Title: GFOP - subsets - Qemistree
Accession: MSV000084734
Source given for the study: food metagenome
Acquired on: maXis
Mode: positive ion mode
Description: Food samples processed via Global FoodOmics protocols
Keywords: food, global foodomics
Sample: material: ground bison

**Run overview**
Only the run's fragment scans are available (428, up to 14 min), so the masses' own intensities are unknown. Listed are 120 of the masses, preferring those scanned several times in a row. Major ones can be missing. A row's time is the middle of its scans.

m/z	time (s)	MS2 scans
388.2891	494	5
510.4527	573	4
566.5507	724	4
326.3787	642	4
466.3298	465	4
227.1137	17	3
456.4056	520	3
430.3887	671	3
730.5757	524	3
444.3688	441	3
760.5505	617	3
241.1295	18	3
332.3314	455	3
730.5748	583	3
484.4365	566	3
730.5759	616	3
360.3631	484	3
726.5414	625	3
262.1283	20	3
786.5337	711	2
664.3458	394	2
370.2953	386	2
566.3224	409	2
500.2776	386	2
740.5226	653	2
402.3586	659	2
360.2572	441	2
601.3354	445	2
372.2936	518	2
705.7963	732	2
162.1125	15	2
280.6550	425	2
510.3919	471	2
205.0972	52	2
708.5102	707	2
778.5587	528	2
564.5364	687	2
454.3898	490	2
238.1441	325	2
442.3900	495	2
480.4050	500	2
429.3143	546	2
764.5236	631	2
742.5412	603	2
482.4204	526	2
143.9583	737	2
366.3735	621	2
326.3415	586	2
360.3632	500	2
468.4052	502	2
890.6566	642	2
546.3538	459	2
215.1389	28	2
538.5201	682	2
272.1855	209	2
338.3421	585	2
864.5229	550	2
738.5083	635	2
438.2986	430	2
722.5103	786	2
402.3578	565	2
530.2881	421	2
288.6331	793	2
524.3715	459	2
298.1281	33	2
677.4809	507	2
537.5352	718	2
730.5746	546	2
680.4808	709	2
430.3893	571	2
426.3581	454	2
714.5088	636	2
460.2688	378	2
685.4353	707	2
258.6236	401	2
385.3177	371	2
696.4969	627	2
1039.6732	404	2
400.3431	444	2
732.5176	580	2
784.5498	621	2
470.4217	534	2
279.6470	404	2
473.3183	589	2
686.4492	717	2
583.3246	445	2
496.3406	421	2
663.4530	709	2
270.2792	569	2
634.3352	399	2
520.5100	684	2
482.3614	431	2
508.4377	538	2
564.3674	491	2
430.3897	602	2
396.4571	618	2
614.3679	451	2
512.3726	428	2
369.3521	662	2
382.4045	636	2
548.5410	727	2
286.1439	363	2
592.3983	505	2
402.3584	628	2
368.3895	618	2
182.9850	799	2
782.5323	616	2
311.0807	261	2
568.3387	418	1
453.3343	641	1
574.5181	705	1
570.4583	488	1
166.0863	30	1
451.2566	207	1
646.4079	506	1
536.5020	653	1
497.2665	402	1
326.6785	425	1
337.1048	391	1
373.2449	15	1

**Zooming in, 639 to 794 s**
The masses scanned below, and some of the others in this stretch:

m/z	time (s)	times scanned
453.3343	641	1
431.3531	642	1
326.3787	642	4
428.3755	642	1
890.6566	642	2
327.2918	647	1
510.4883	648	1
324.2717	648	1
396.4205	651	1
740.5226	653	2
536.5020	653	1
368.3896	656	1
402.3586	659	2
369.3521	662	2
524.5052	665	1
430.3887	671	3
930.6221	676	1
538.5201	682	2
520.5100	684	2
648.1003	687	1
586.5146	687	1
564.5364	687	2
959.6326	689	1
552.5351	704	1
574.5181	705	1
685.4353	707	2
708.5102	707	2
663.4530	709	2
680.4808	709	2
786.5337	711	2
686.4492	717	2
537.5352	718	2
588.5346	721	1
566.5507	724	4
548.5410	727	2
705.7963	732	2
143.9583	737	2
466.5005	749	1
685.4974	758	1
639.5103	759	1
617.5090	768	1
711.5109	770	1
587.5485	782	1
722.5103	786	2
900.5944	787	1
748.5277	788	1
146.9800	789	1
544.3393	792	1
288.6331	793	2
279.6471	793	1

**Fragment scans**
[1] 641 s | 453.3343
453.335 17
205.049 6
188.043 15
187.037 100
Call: Tentative composition C28H46NaO3+.
Assigned peaks: 187.037 C9H8NaO3+; 453.335 C28H46NaO3+ precursor
Candidates for C28H46O3 [M+Na]+, with the chance of each: 11% Cc1c(O)cc2c(c1C=O)OC(C)(CCCC(C)CCCC(C)CCCC(C)C)CC2; 10% Cc1cc(O)c(C=O)c2c1OC(C)(CCCC(C)CCCC(C)CCCC(C)C)CC2; 6% CC(=O)c1c(O)ccc2c1OC(C)(CCCC(C)CCCC(C)CCCC(C)C)CC2; 4% CC(=O)c1cc2c(cc1O)OC(C)(CCCC(C)CCCC(C)CCCC(C)C)CC2; 69% something else

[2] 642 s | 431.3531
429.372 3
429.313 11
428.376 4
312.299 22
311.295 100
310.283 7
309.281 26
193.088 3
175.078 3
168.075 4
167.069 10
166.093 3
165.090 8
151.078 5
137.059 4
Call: Tentative composition C28H47O3+. This scan alone may not settle the call.
Assigned peaks: 309.281 C20H37O2+; 311.295 C20H39O2+
Candidates for C28H46O3 [M+H]+, with the chance of each: 7% CC1=C(C)C2=C(CCC(C)(CCCC(C)CCCC(C)CCCC(C)C)O2)C(=O)C1=O; 4% CC(=CCC1=C(O)C(C)=C(C)C(=O)C1=O)CCCC(C)CCCC(C)CCCC(C)C; 3% Cc1c(O)cc2c(c1C)OC(C)(CCCC(C)CCCC(C)CCCC(C)C)CC2=O; 86% something else

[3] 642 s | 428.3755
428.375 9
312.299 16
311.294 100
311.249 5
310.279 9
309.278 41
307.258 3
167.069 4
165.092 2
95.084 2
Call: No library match. Tentative formulas, best first: C25H50NO4+ 0.38.

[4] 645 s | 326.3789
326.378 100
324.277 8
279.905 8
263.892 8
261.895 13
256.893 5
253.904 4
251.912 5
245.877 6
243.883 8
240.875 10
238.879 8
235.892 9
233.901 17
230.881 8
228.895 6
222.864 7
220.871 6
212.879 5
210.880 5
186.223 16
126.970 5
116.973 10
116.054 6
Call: Ion formula C22H48N+; adduct and structure open. This scan alone may not settle the call.

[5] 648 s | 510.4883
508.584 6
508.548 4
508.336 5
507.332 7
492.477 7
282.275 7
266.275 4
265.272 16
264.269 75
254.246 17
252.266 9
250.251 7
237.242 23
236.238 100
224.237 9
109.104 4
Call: A weak lead: Cer 32:1;O2, C32H63NO3, [M+H]+. This scan alone may not settle the call.
Assigned peaks: 224.237 C15H30N+; 236.238 C16H30N+; 264.269 C18H34N+; 492.477 C32H62NO2+

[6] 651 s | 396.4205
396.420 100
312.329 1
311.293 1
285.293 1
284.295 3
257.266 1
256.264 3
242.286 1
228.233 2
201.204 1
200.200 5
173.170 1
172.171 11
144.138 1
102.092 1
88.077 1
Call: Tentative composition C26H54NO+. This scan alone may not settle the call.

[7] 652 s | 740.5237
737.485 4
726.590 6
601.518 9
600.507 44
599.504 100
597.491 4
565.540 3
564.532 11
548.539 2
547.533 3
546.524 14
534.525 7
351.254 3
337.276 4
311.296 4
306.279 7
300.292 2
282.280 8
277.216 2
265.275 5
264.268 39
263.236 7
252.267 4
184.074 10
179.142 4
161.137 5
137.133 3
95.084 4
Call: Ion formula C41H75NO8P+; adduct and structure open. Likely class: Glycerophospholipids.
Assigned peaks: 263.236 C18H31O+; 264.268 C18H34N+; 282.280 C18H36NO+; 306.279 C20H36NO+; 311.296 C20H39O2+; 534.525 C35H68NO2+; 546.524 C36H68NO2+; 564.532 C36H70NO3+; 599.504 C39H67O4+; 601.518 C39H69O4+

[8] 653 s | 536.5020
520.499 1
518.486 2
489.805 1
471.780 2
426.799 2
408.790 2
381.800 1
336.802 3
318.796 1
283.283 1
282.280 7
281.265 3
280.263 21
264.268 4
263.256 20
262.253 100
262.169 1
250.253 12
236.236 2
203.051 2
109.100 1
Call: A weak lead: Cer 34:2;O2, C34H65NO3, [M+H]+.
Assigned peaks: 250.253 C17H32N+; 262.253 C18H32N+; 280.263 C18H34NO+; 282.280 C18H36NO+

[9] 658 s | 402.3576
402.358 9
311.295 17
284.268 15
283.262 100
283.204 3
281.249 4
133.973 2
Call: Tentative composition C23H48NO4+.
Assigned peaks: 283.262 C18H35O2+; 311.295 C20H39O2+; 402.358 C23H48NO4+ precursor

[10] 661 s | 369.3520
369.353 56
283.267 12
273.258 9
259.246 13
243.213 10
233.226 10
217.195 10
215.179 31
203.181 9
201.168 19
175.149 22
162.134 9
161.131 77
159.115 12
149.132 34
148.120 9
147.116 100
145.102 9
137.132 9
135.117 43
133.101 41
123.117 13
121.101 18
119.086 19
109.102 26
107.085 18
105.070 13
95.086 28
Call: [M+H-H2O]+ of C27H46O; best candidate, uncertain: Cholesterol, CC(C)CCCC(C)C1CCC2C3CC=C4CC(O)CCC4(C)C3CCC12C. Likely class: Steroids and steroid derivatives.
Assigned peaks: 95.086 C7H11+; 105.070 C8H9+; 107.085 C8H11+; 109.102 C8H13+; 119.086 C9H11+; 121.101 C9H13+; 123.117 C9H15+; 133.101 C10H13+; 135.117 C10H15+; 137.132 C10H17+; 145.102 C11H13+; 147.116 C11H15+; 149.132 C11H17+; 215.179 C16H23+; 217.195 C16H25+; 233.226 C17H29+; 273.258 C20H33+; 369.353 C27H45+ precursor
Candidates for C27H46O [M+H-H2O]+, with the chance of each: 59% Cholesterol, CC(C)CCCC(C)C1CCC2C3CC=C4CC(O)CCC4(C)C3CCC12C; 41% something else

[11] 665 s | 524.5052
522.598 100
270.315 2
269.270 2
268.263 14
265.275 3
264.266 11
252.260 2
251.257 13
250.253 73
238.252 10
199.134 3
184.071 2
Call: Ion formula C33H66NO3+; adduct and structure open.

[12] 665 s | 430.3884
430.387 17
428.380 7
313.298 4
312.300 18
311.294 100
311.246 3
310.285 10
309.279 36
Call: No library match. Tentative formulas, best first: C25H52NO4+ 0.22.

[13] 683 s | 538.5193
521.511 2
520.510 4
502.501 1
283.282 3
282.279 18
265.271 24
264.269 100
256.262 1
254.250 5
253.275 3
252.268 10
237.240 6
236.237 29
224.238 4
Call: [M+H]+ of Cer 18:1;O2/16:0, C34H67NO3 (rule-based lipid annotation).
Assigned peaks: 236.237 C16H30N+; 252.268 C17H34N+; 264.269 C18H34N+; 282.279 C18H36NO+; 520.510 C34H66NO2+

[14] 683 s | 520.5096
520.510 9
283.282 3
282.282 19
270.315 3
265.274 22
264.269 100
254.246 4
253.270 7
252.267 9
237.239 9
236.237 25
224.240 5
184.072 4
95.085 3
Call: Elutes with scan 13, and together they fit one molecule, C34H67NO3, as [M+H]+ there and [M+H-H2O]+ here. The fragments point to ceramide: Cer 18:1;O2/16:0, C34H67NO3, [M+H-H2O]+.
Assigned peaks: 236.237 C16H30N+; 252.267 C17H34N+; 264.269 C18H34N+; 520.510 C34H66NO2+ precursor

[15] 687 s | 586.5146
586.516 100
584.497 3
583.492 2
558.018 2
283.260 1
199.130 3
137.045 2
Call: Ion formula C36H69NNaO3+; adduct and structure open. Another ion of the same compound would help confirm this.

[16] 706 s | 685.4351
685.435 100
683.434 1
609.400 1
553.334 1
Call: Tentative composition C42H63NaO4P+. Another ion of the same compound would help confirm this.

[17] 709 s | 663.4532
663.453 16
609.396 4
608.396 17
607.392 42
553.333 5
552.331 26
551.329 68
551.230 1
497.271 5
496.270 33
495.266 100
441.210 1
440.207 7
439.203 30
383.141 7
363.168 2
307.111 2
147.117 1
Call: [M+H]+, C42H63O4P, CC(C)(C)c1ccc(OP(=O)(Oc2ccc(C(C)(C)C)cc2C(C)(C)C)Oc2ccc(C(C)(C)C)cc2C(C)(C)C)c(C(C)(C)C)c1, Tris(2,4-di-tert-butylphenyl)phosphate [level 2]. Class: Organic acids and derivatives / Organic phosphoric acids and derivatives.
Assigned peaks: 383.141 C22H24O4P+; 439.203 C26H32O4P+; 495.266 C30H40O4P+; 551.329 C34H48O4P+; 607.392 C38H56O4P+; 663.453 C42H64O4P+ precursor

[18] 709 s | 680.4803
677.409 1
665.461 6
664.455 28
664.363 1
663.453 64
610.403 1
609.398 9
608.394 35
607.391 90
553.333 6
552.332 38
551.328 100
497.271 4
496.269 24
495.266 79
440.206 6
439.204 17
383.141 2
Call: Appears at about the same time as scan 17, and together they fit one molecule, C42H63O4P, as [M+H]+ there and [M+NH4]+ here. Likely Tris(2,4-di-tert-butylphenyl)phosphate, CC(C)(C)c1ccc(OP(=O)(Oc2ccc(C(C)(C)C)cc2C(C)(C)C)Oc2ccc(C(C)(C)C)cc2C(C)(C)C)c(C(C)(C)C)c1 (C42H63O4P, [M+NH4]+). Likely class: Organic phosphoric acids and derivatives.
Assigned peaks: 439.204 C26H32O4P+; 495.266 C30H40O4P+; 551.328 C34H48O4P+; 607.391 C38H56O4P+; 663.453 C42H64O4P+
Candidates for C42H63O4P [M+NH4]+, with the chance of each: 80% Tris(2,4-di-tert-butylphenyl)phosphate, CC(C)(C)c1ccc(OP(=O)(Oc2ccc(C(C)(C)C)cc2C(C)(C)C)Oc2ccc(C(C)(C)C)cc2C(C)(C)C)c(C(C)(C)C)c1; 20% something else

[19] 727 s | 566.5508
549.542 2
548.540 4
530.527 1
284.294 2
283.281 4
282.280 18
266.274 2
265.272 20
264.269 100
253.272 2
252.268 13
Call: [M+H]+ of Cer 18:1;O2/18:0, C36H71NO3 (rule-based lipid annotation).
Assigned peaks: 252.268 C17H34N+; 264.269 C18H34N+; 282.280 C18H36NO+

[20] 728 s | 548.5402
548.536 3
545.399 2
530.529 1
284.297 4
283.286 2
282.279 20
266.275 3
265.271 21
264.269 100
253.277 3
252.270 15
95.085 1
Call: Elutes with scan 19, and the two masses fit one molecule, C36H71NO3, as [M+H]+ there and [M+H-H2O]+ here. Lipid: Cer 18:1;O2/18:0 (C36H71NO3, [M+H-H2O]+). Double-bond positions are not determined.
Assigned peaks: 252.270 C17H34N+; 264.269 C18H34N+; 282.279 C18H36NO+; 548.536 C36H70NO2+ precursor

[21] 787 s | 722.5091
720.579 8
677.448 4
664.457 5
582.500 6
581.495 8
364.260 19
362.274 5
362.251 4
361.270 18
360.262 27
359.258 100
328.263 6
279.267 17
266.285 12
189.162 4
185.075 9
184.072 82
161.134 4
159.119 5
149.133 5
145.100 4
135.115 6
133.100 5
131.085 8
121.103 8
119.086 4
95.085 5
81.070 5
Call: Ion formula C41H73NO7P+; adduct and structure open. Likely class: Glycerophospholipids.
Assigned peaks: 81.070 C6H9+; 95.085 C7H11+; 119.086 C9H11+; 131.085 C10H11+; 149.133 C11H17+; 266.285 C18H36N+; 279.267 C19H35O+; 328.263 C22H34NO+; 359.258 C23H35O3+; 364.260 C18H39NO4P+; 581.495 C39H65O3+; 582.500 C35H69NO3P+

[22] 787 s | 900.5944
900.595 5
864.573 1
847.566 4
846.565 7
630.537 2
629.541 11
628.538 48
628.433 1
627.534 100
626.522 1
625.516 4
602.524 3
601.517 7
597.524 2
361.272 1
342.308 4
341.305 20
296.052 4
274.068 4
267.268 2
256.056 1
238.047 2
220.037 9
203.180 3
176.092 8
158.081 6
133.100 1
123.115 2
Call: Ion formula C48H87NO12P+; adduct and structure open. Likely class: Glycerophospholipids.
Assigned peaks: 158.081 C7H12NO3+; 176.092 C7H14NO4+; 220.037 C7H11NO5P+; 274.068 C7H17NO8P+; 296.052 C9H15NO8P+; 341.305 C21H41O3+; 601.517 C39H69O4+; 627.534 C41H71O4+; 846.565 C48H81NO9P+; 847.566 C45H84O12P+; 900.595 C48H87NO12P+ precursor

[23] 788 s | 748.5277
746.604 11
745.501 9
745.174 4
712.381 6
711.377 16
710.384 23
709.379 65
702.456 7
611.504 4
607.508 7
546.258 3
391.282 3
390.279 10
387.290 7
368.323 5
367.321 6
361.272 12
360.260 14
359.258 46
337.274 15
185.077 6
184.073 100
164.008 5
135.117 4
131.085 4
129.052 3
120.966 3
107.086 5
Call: Ion formula C43H75NO7P+; adduct and structure open. Likely class: Glycerophospholipids.
Assigned peaks: 107.086 C8H11+; 337.274 C21H37O3+; 359.258 C23H35O3+; 361.272 C23H37O3+; 367.321 C23H43O3+; 387.290 C25H39O3+; 390.279 C27H36NO+; 607.508 C41H67O3+

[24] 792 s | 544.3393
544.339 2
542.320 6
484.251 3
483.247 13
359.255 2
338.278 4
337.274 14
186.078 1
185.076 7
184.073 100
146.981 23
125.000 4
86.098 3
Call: [M+H]+ of LPC 20:4, C28H50NO7P.
Assigned peaks: 125.000 C2H6O4P+; 337.274 C21H37O3+; 544.339 C28H51NO7P+ precursor

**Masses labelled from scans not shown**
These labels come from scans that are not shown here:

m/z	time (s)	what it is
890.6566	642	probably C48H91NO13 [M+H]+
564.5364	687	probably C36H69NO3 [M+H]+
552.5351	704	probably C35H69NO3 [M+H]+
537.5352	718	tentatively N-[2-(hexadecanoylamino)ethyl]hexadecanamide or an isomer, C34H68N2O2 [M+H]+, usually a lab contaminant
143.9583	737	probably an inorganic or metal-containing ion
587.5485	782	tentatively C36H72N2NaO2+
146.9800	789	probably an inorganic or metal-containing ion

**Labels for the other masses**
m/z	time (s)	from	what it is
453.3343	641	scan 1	tentatively C28H46NaO3+
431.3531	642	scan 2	tentatively C28H47O3+
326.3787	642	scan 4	probably C22H48N+
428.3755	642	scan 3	unassigned
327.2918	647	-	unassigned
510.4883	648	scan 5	tentatively Cer 32:1;O2, C32H63NO3 [M+H]+
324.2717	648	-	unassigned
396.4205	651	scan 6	tentatively C26H54NO+
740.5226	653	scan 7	C41H75NO8P+
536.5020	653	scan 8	tentatively Cer 34:2;O2, C34H65NO3 [M+H]+
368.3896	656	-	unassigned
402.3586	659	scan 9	tentatively C23H48NO4+
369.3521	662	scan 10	tentatively Cholesterol, C27H46O [M+H-H2O]+
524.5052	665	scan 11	probably C33H66NO3+
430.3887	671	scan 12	unassigned
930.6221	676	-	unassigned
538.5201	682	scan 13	Cer 18:1;O2/16:0, C34H67NO3 [M+H]+
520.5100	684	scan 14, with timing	probably [M+H-H2O]+ of the molecule that gives 538.5201 (Cer 18:1;O2/16:0)
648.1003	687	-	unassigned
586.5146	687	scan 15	probably C36H69NNaO3+
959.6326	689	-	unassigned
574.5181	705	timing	probably [M+Na]+ of the molecule that gives 552.5351 (C35H69NO3)
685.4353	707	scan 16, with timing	probably [M+Na]+ of the molecule that gives 663.4530 (putatively Tris(2,4-di-tert-butylphenyl)phosphate), usually a lab contaminant
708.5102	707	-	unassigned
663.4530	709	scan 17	putatively Tris(2,4-di-tert-butylphenyl)phosphate, C42H63O4P [M+H]+, usually a lab contaminant
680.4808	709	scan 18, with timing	probably [M+NH4]+ of the molecule that gives 663.4530 (putatively Tris(2,4-di-tert-butylphenyl)phosphate), usually a lab contaminant
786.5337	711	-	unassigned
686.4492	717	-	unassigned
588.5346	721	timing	probably [M+Na]+ of the molecule that gives 566.5507 (Cer 18:1;O2/18:0)
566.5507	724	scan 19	Cer 18:1;O2/18:0, C36H71NO3 [M+H]+
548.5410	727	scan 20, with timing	probably [M+H-H2O]+ of the molecule that gives 566.5507 (Cer 18:1;O2/18:0)
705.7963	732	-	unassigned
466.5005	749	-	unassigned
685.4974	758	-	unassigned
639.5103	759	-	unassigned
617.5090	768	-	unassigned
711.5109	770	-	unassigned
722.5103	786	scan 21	C41H73NO7P+
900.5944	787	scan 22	C48H87NO12P+
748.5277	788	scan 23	C43H75NO7P+
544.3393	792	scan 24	LPC 20:4, C28H50NO7P [M+H]+
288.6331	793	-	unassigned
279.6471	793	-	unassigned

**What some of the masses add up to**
- At 682 s, 2 masses probably come from one molecule, Cer 18:1;O2/16:0 (C34H67NO3): 538.5201 [M+H]+ and 520.5100 [M+H-H2O]+.
- At 704 s, 2 masses probably come from one molecule, C35H69NO3: 552.5351 [M+H]+ and 574.5181 [M+Na]+.
- At 709 s, 3 masses probably come from one molecule, putatively Tris(2,4-di-tert-butylphenyl)phosphate (C42H63O4P), usually a lab contaminant: 663.4530 [M+H]+, 685.4353 [M+Na]+ and 680.4808 [M+NH4]+.
- At 724 s, 3 masses probably come from one molecule, Cer 18:1;O2/18:0 (C36H71NO3): 566.5507 [M+H]+, 588.5346 [M+Na]+ and 548.5410 [M+H-H2O]+.